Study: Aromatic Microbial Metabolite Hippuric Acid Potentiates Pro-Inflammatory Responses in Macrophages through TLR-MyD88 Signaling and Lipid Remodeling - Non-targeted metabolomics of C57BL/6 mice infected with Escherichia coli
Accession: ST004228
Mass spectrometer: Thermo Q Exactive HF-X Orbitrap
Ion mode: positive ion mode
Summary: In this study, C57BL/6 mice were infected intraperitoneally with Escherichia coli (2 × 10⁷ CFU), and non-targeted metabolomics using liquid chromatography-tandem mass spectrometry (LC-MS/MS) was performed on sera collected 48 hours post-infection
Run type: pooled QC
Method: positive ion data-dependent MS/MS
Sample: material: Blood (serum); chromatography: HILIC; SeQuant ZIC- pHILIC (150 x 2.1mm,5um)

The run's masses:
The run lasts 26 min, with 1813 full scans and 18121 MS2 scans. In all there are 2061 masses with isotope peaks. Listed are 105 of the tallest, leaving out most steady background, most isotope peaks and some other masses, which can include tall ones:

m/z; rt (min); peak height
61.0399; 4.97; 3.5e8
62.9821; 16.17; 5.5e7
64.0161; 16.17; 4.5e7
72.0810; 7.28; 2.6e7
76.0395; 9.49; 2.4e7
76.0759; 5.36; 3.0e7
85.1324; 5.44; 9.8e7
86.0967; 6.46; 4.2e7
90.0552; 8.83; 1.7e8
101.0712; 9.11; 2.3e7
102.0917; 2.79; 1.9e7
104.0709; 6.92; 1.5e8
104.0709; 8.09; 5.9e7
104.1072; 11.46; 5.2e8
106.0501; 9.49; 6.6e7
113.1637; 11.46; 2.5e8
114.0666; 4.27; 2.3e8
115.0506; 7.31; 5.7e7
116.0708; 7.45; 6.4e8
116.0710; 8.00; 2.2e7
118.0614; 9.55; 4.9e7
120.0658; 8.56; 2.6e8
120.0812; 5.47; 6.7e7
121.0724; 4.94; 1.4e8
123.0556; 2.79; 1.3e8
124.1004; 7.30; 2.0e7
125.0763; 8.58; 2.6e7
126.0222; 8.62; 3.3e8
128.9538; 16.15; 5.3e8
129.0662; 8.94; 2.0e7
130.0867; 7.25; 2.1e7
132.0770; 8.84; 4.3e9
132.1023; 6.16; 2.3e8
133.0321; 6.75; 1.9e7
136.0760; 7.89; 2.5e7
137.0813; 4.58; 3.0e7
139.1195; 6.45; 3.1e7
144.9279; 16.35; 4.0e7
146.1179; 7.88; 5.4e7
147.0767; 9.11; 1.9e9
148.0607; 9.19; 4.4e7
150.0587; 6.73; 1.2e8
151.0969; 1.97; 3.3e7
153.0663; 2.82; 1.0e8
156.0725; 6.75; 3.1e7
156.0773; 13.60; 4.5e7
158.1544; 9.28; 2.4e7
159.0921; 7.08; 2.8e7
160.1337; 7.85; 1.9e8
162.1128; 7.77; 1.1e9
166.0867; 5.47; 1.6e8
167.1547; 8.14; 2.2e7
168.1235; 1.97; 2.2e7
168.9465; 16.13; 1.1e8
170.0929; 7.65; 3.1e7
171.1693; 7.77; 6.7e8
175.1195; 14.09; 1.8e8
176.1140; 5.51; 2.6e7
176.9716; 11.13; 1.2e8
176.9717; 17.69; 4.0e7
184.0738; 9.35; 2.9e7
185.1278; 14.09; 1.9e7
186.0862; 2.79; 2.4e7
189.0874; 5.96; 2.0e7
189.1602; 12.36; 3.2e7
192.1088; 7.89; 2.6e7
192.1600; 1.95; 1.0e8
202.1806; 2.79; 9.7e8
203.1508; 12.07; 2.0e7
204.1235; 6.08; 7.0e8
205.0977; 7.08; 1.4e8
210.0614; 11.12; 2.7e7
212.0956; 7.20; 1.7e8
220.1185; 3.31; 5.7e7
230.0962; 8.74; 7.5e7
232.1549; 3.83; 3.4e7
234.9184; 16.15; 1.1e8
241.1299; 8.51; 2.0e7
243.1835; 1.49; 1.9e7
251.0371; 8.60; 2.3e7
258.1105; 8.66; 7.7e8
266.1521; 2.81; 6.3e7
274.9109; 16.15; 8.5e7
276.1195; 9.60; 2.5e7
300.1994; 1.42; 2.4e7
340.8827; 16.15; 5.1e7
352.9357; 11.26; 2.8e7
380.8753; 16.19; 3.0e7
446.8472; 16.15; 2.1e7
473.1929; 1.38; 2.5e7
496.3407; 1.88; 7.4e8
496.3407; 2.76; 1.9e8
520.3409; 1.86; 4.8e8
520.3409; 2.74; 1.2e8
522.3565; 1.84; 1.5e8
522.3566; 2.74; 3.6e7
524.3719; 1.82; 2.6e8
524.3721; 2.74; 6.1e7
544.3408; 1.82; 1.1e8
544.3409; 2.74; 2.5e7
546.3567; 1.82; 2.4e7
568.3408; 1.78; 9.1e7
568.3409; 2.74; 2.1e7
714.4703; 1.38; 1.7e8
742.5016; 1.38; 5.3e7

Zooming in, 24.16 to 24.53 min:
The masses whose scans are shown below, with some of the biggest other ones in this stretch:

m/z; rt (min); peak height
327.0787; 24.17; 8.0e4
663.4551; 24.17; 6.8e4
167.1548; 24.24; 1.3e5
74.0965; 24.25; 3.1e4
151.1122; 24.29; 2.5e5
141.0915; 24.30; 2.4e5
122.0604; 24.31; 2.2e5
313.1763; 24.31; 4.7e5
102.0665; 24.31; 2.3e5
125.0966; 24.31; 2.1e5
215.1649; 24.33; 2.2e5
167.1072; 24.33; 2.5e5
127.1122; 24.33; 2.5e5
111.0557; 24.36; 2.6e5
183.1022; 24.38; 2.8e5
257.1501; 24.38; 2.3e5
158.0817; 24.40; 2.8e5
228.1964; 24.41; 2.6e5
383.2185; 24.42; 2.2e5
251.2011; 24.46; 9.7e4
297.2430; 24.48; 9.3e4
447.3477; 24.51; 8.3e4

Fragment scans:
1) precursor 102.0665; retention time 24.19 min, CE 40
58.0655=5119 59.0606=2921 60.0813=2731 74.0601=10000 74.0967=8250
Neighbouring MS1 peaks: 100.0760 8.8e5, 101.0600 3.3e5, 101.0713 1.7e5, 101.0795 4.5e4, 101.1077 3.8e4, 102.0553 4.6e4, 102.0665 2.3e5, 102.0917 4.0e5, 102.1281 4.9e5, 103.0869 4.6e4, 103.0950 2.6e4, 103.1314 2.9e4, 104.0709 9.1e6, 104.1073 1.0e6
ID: C3H8N3O+; most likely C3H7N3O as [M+H]+. No structure assigned. The spectrum may be mixed.

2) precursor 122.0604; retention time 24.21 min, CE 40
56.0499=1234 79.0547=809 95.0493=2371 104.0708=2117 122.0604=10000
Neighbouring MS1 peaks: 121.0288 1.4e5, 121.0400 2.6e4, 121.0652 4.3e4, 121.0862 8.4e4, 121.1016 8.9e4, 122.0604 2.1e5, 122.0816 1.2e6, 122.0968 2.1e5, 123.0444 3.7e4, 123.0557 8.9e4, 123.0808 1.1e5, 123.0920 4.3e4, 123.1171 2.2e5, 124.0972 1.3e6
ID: C7H8NO+; most likely C7H7NO as [M+H]+. No structure assigned. The spectrum may be mixed.
Chance of each structure for C7H7NO [M+H]+:
- Benzamide, NC(=O)c1ccccc1, p=0.18
- Formanilide, O=CNc1ccccc1, p=0.05
- something else, p=0.77
Peak assignments:
- 122.0604: C7H8NO+ precursor
- 95.0493: C6H7O+ loss of HCN
- 79.0547: C6H7+ loss of HNCO
- 56.0499: C3H6N+ loss of C4H2O

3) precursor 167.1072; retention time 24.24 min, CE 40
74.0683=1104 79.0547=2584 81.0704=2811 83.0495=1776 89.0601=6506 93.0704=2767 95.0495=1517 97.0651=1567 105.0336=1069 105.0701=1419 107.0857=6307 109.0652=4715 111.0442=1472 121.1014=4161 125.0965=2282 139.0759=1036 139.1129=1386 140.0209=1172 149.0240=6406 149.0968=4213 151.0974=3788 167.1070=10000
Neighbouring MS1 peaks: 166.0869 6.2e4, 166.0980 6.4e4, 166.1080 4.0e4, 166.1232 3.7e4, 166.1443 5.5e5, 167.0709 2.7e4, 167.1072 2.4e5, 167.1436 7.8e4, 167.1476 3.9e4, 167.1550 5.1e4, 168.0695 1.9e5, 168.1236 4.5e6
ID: C10H15O2+; most likely C10H14O2 as [M+H]+. No structure assigned. This scan alone may not settle the call. The spectrum may be mixed.
Peak assignments:
- 167.1070: C10H15O2+ precursor
- 149.0968: C10H13O+ loss of H2O
- 139.1129: C9H15O+ loss of CO
- 139.0759: C8H11O2+ loss of C2H4
- 125.0965: C8H13O+ loss of C2H2O
- 121.1014: C9H13+ loss of CH2O2
- 111.0442: C6H7O2+ loss of C4H8
- 109.0652: C7H9O+ loss of C3H6O
- 107.0857: C8H11+ loss of C2H4O2
- 105.0701: C8H9+ loss of C2H6O2
- 105.0336: C7H5O+
- 97.0651: C6H9O+ loss of C4H6O
- 95.0495: C6H7O+ loss of C4H8O
- 93.0704: C7H9+ loss of C3H6O2
- 83.0495: C5H7O+ loss of C5H8O
- 81.0704: C6H9+ loss of C4H6O2
- 79.0547: C6H7+ loss of C4H8O2

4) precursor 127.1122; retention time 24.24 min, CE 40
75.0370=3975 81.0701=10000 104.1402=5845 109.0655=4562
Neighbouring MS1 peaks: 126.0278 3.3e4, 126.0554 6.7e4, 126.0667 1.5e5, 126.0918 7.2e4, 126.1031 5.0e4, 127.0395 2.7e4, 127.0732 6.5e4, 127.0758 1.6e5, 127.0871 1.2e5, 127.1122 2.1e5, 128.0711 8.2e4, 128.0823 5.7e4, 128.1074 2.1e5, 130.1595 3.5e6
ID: Ion formula C8H15O+; adduct and structure open. The spectrum may be mixed.

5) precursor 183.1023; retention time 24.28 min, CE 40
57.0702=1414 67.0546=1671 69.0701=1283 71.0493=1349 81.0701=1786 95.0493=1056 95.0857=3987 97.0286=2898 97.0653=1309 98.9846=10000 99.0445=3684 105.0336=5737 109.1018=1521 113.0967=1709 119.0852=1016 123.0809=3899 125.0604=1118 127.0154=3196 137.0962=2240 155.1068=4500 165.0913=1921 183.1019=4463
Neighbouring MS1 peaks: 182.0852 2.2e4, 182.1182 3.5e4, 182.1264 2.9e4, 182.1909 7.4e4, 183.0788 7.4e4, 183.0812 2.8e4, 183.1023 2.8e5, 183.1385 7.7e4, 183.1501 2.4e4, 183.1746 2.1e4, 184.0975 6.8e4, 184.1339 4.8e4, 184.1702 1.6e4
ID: Ion formula C10H15O3+; adduct and structure open.
Peak assignments:
- 183.1019: C10H15O3+ precursor
- 165.0913: C10H13O2+ loss of H2O
- 155.1068: C9H15O2+ loss of CO
- 137.0962: C9H13O+ loss of CH2O2
- 125.0604: C7H9O2+ loss of C3H6O
- 123.0809: C8H11O+ loss of C2H4O2
- 119.0852: C9H11+ loss of CH2O2 + H2O
- 113.0967: C7H13O+ loss of C3H2O2
- 109.1018: C8H13+ loss of C2H2O3
- 105.0336: C7H5O+
- 99.0445: C5H7O2+ loss of C5H8O
- 97.0653: C6H9O+ loss of C4H6O2
- 97.0286: C5H5O2+ loss of C5H10O
- 95.0857: C7H11+ loss of C3H4O3
- 95.0493: C6H7O+ loss of C4H8O2
- 81.0701: C6H9+
- 71.0493: C4H7O+
- 69.0701: C5H9+
- 67.0546: C5H7+
- 57.0702: C4H9+

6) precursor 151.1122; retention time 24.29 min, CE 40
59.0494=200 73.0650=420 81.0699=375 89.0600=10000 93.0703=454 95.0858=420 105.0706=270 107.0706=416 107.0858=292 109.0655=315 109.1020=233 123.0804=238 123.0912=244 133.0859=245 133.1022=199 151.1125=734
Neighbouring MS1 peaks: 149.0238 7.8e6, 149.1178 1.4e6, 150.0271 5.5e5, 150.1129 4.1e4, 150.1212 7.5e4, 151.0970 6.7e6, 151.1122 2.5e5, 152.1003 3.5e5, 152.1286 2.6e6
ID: Ion formula C10H15O+; adduct and structure open. Some main peaks are unassigned, so the spectrum may be mixed. The spectrum may be mixed.

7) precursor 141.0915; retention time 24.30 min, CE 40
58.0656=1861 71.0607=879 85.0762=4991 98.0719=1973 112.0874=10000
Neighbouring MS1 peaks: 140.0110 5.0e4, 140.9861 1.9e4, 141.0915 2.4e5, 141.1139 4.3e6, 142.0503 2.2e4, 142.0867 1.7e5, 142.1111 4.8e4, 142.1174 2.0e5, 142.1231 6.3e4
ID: C8H13O2+; most likely C8H12O2 as [M+H]+. No structure assigned. The spectrum may be mixed.

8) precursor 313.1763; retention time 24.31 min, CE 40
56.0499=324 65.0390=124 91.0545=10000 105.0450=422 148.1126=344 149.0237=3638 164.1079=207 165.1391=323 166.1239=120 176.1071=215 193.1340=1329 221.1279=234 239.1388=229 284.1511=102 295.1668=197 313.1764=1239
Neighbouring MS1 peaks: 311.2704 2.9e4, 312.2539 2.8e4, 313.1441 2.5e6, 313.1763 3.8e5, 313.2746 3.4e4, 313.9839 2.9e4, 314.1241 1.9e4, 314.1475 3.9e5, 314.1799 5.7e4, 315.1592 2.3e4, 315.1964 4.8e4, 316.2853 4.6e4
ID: Formula candidates: C15H25N2O5+, score 0.96. If right, neutral C15H24N2O5, [M+H]+. If C15H25N2O5+: assigned ions: 193.1340 C11H17N2O+, 149.0237 C8H5O3+, 105.0450 C6H5N2+, 91.0545 C7H7+. The spectrum may be mixed.

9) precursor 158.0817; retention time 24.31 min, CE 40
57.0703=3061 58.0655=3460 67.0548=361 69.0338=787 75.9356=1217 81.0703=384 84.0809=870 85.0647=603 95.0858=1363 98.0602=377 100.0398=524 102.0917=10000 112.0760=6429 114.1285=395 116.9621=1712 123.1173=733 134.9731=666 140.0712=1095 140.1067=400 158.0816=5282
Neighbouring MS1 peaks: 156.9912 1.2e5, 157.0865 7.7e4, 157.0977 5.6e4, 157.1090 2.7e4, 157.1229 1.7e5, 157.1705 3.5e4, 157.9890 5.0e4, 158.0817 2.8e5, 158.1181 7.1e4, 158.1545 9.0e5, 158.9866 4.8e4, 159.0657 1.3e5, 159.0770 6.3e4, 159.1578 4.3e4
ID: C7H12NO3+; most likely C7H11NO3 as [M+H]+. No structure assigned. The spectrum may be mixed.
Peak assignments:
- 158.0816: C7H12NO3+ precursor
- 140.0712: C7H10NO2+ loss of H2O
- 112.0760: C6H10NO+ loss of CH2O2
- 102.0917: C5H12NO+ loss of C2O2
- 100.0398: C4H6NO2+ loss of C3H6O
- 85.0647: C5H9O+ loss of C2H3NO2
- 84.0809: C5H10N+ loss of C2H2O3
- 69.0338: C4H5O+ loss of C3H7NO2
- 58.0655: C3H8N+
- 57.0703: C4H9+

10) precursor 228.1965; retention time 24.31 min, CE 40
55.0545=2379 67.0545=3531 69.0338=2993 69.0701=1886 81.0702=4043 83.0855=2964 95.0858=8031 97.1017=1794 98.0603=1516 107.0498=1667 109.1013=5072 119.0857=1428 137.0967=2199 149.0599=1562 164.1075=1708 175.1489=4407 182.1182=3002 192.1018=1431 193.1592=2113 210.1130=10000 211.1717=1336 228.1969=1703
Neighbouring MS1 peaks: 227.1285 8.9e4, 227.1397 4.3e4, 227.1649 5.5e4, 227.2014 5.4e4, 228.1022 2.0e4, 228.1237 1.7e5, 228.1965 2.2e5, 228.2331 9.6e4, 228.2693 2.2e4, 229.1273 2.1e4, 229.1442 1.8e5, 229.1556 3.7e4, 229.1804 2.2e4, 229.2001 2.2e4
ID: Ion formula C13H26NO2+; adduct and structure open. The spectrum may be mixed.
Chance of each structure for C13H25NO2 [M+H]+:
- 13-aminotridec-8-enoic acid, NCCCCC=CCCCCCCC(=O)O, p=0.12
- something else, p=0.88
Peak assignments:
- 228.1969: C13H26NO2+ precursor
- 193.1592: C13H21O+ loss of H2O + NH3
- 175.1489: C13H19+ loss of 2 H2O + NH3
- 119.0857: C9H11+
- 109.1013: C8H13+
- 107.0498: C7H7O+
- 98.0603: C5H8NO+
- 97.1017: C7H13+
- 95.0858: C7H11+
- 83.0855: C6H11+
- 81.0702: C6H9+
- 69.0701: C5H9+
- 69.0338: C4H5O+
- 67.0545: C5H7+
- 55.0545: C4H7+

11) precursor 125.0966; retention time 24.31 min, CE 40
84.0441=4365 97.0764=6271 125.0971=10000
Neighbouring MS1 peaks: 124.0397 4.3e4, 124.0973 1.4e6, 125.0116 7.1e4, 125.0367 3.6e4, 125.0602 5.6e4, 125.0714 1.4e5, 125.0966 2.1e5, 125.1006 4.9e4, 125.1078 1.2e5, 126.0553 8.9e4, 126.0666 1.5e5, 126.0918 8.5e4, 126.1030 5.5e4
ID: Ion formula C8H13O+; adduct and structure open. Possibly formed in the source. The spectrum may be mixed.

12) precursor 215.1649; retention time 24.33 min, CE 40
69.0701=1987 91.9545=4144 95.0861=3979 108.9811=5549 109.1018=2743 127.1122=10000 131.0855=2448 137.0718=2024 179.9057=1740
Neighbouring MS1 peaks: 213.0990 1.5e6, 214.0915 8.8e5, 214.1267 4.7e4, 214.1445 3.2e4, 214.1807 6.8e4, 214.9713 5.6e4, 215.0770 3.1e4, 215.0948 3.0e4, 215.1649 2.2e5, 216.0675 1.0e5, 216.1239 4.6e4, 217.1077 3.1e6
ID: C12H23O3+; most likely C12H22O3 as [M+H]+. No structure assigned.
Chance of each structure for C12H22O3 [M+H]+:
- CCCCCCCC(=O)OCC=CCO (in silico), p=0.11
- something else, p=0.89
Peak assignments:
- 131.0855: C10H11+
- 127.1122: C8H15O+ loss of C4H8O2
- 109.1018: C8H13+
- 95.0861: C7H11+
- 69.0701: C5H9+

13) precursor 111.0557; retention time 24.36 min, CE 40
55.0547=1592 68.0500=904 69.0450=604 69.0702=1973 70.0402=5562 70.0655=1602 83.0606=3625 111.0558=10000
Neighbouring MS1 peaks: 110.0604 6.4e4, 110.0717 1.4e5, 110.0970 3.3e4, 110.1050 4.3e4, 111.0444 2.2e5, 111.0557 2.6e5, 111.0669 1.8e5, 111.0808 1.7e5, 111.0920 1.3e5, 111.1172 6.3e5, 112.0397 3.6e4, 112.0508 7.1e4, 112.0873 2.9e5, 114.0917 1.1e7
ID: C5H7N2O+; most likely C5H6N2O as [M+H]+. No structure assigned. The spectrum may be mixed.

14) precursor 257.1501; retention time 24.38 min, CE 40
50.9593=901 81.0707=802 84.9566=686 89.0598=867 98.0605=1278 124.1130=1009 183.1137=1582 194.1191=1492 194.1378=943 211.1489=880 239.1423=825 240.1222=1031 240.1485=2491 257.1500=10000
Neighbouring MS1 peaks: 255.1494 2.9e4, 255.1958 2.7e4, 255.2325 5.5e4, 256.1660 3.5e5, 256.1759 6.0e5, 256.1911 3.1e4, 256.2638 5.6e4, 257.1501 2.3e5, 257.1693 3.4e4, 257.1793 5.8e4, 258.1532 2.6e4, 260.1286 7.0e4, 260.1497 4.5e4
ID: Best ion formula, uncertain: C12H21N2O4+. The call may need more than this one scan.

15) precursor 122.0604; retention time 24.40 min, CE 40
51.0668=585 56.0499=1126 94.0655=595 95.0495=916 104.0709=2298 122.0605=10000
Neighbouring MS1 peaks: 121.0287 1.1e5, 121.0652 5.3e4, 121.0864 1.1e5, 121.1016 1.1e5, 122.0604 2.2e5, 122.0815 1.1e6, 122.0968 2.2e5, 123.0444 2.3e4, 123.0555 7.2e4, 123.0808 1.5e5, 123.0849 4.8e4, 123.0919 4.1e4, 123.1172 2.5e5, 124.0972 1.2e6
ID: C7H8NO+; most likely C7H7NO as [M+H]+. No structure assigned. The spectrum may be mixed.

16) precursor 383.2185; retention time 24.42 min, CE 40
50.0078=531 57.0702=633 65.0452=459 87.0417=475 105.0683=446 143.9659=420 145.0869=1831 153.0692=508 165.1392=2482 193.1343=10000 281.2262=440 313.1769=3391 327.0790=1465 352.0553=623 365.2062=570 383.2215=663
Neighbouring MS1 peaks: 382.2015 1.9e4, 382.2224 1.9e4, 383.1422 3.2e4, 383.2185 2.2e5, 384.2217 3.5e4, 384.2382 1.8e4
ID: Formula candidates: C19H31N2O6+, score 0.88. If right, neutral C19H30N2O6, [M+H]+. If C19H31N2O6+: assigned ions: 313.1769 C15H25N2O5+, 193.1343 C11H17N2O+, 165.1392 C10H17N2+, 145.0869 C7H13O3+, 57.0702 C4H9+.

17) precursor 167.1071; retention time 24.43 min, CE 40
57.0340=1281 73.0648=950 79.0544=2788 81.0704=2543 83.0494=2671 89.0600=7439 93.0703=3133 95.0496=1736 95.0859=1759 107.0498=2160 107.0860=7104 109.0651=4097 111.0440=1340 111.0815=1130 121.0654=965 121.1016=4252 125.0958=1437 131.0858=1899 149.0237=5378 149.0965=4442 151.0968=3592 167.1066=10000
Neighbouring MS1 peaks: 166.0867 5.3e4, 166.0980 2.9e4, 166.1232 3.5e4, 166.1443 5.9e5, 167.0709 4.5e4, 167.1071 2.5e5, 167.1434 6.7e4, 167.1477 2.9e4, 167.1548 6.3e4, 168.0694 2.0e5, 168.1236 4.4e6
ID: C10H15O2+; most likely C10H14O2 as [M+H]+. No structure assigned. This scan alone may not settle the call.
Peak assignments:
- 167.1066: C10H15O2+ precursor
- 149.0965: C10H13O+ loss of H2O
- 131.0858: C10H11+ loss of 2 H2O
- 125.0958: C8H13O+ loss of C2H2O
- 121.1016: C9H13+ loss of CH2O2
- 121.0654: C8H9O+ loss of C2H6O
- 111.0815: C7H11O+ loss of C3H4O
- 111.0440: C6H7O2+ loss of C4H8
- 109.0651: C7H9O+ loss of C3H6O
- 107.0860: C8H11+ loss of C2H4O2
- 107.0498: C7H7O+ loss of C3H8O
- 95.0859: C7H11+ loss of C3H4O2
- 95.0496: C6H7O+ loss of C4H8O
- 93.0703: C7H9+ loss of C3H6O2
- 83.0494: C5H7O+ loss of C5H8O
- 81.0704: C6H9+ loss of C4H6O2
- 79.0544: C6H7+ loss of C4H8O2
- 73.0648: C4H9O+ loss of C6H6O
- 57.0340: C3H5O+

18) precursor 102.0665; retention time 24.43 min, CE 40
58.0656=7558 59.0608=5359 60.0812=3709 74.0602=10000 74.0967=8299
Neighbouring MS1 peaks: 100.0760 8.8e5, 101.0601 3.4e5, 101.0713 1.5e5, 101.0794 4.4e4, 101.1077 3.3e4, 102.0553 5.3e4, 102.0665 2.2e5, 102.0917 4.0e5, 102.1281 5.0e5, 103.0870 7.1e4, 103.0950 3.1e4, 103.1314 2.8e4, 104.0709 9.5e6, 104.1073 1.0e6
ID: C3H8N3O+; most likely C3H7N3O as [M+H]+. No structure assigned. The spectrum may be mixed.

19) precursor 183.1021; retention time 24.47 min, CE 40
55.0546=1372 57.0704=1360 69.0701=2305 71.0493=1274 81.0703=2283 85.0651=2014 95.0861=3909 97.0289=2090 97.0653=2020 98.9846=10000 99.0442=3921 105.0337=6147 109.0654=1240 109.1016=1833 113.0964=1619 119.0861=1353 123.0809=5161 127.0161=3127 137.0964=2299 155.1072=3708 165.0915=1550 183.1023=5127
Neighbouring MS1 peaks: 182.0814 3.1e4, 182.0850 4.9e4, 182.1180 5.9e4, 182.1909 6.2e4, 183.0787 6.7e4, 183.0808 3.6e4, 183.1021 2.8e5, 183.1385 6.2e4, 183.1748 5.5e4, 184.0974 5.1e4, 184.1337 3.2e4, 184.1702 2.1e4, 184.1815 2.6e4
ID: Ion formula C10H15O3+; adduct and structure open.
Peak assignments:
- 183.1023: C10H15O3+ precursor
- 165.0915: C10H13O2+ loss of H2O
- 155.1072: C9H15O2+ loss of CO
- 137.0964: C9H13O+ loss of CH2O2
- 123.0809: C8H11O+ loss of C2H4O2
- 119.0861: C9H11+ loss of CH2O2 + H2O
- 113.0964: C7H13O+ loss of C3H2O2
- 109.1016: C8H13+ loss of C2H2O3
- 109.0654: C7H9O+ loss of C3H6O2
- 105.0337: C7H5O+
- 99.0442: C5H7O2+ loss of C5H8O
- 97.0653: C6H9O+ loss of C4H6O2
- 97.0289: C5H5O2+ loss of C5H10O
- 95.0861: C7H11+ loss of C3H4O3
- 85.0651: C5H9O+ loss of C5H6O2
- 81.0703: C6H9+
- 71.0493: C4H7O+
- 69.0701: C5H9+
- 57.0704: C4H9+
- 55.0546: C4H7+

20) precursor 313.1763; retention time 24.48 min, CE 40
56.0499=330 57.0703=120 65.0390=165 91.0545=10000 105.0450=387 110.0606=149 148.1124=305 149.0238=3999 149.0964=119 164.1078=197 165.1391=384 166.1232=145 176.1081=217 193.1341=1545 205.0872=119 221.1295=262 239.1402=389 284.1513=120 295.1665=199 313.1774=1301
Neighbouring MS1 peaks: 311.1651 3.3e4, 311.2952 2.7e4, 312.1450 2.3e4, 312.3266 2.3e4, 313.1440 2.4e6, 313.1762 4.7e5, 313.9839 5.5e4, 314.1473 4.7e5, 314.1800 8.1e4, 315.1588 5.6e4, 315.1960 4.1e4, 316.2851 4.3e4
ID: Formula candidates: C15H25N2O5+, score 0.96. If right, neutral C15H24N2O5, [M+H]+. If C15H25N2O5+: fragment formulas: 193.1341 C11H17N2O+, 149.0238 C8H5O3+, 91.0545 C7H7+. The spectrum may be mixed.

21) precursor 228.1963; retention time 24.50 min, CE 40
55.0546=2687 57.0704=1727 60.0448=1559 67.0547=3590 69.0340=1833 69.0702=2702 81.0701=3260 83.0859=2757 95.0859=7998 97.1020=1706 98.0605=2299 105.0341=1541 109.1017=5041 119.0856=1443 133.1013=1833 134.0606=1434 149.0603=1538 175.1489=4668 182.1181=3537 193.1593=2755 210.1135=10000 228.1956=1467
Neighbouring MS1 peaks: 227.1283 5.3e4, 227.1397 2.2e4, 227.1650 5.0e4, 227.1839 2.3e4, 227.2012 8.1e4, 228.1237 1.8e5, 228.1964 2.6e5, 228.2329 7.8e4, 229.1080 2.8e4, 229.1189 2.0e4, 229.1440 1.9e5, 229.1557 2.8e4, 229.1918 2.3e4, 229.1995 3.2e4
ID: Ion formula C13H26NO2+; adduct and structure open.
Chance of each structure for C13H25NO2 [M+H]+:
- 13-aminotridec-8-enoic acid, NCCCCC=CCCCCCCC(=O)O, p=0.12
- something else, p=0.88
Peak assignments:
- 228.1956: C13H26NO2+ precursor
- 193.1593: C13H21O+ loss of H2O + NH3
- 175.1489: C13H19+ loss of 2 H2O + NH3
- 133.1013: C10H13+
- 119.0856: C9H11+
- 109.1017: C8H13+
- 98.0605: C5H8NO+
- 97.1020: C7H13+
- 95.0859: C7H11+
- 83.0859: C6H11+
- 81.0701: C6H9+
- 69.0702: C5H9+
- 69.0340: C4H5O+
- 67.0547: C5H7+
- 60.0448: C2H6NO+
- 57.0704: C4H9+
- 55.0546: C4H7+

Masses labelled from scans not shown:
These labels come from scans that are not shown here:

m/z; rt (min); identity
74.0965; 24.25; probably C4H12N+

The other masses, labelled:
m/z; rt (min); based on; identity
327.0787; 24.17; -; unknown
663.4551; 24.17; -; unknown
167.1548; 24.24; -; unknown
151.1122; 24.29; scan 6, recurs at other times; probably C10H15O+ (the spectrum may be mixed) (perhaps background, or a peak's tail)
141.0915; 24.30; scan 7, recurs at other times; probably C8H12O2 [M+H]+ (the spectrum may be mixed) (perhaps background, or a peak's tail)
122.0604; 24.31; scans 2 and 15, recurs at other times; probably C7H7NO [M+H]+ (the spectrum may be mixed) (perhaps background, or a peak's tail)
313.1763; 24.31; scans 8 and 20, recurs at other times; unknown (perhaps background, or a peak's tail)
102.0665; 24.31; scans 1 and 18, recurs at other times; probably C3H7N3O [M+H]+ (the spectrum may be mixed) (perhaps background, or a peak's tail)
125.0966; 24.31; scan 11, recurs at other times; probably C8H13O+ (the spectrum may be mixed) (perhaps background, or a peak's tail)
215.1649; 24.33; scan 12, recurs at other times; probably C12H22O3 [M+H]+ (perhaps background, or a peak's tail)
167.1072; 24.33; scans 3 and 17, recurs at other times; probably C10H14O2 [M+H]+ (the spectrum may be mixed) (perhaps background, or a peak's tail)
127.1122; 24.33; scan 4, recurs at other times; probably C8H15O+ (the spectrum may be mixed) (perhaps background, or a peak's tail)
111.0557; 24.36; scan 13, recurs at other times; probably C5H6N2O [M+H]+ (the spectrum may be mixed) (perhaps background, or a peak's tail)
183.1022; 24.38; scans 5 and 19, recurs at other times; C10H15O3+ (perhaps background, or a peak's tail)
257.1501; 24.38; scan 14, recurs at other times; tentatively C12H21N2O4+ (perhaps background, or a peak's tail)
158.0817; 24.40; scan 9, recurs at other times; probably C7H11NO3 [M+H]+ (the spectrum may be mixed) (perhaps background, or a peak's tail)
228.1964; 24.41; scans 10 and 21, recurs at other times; C13H26NO2+ (the spectrum may be mixed) (perhaps background, or a peak's tail)
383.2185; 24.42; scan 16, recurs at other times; unknown (perhaps background, or a peak's tail)
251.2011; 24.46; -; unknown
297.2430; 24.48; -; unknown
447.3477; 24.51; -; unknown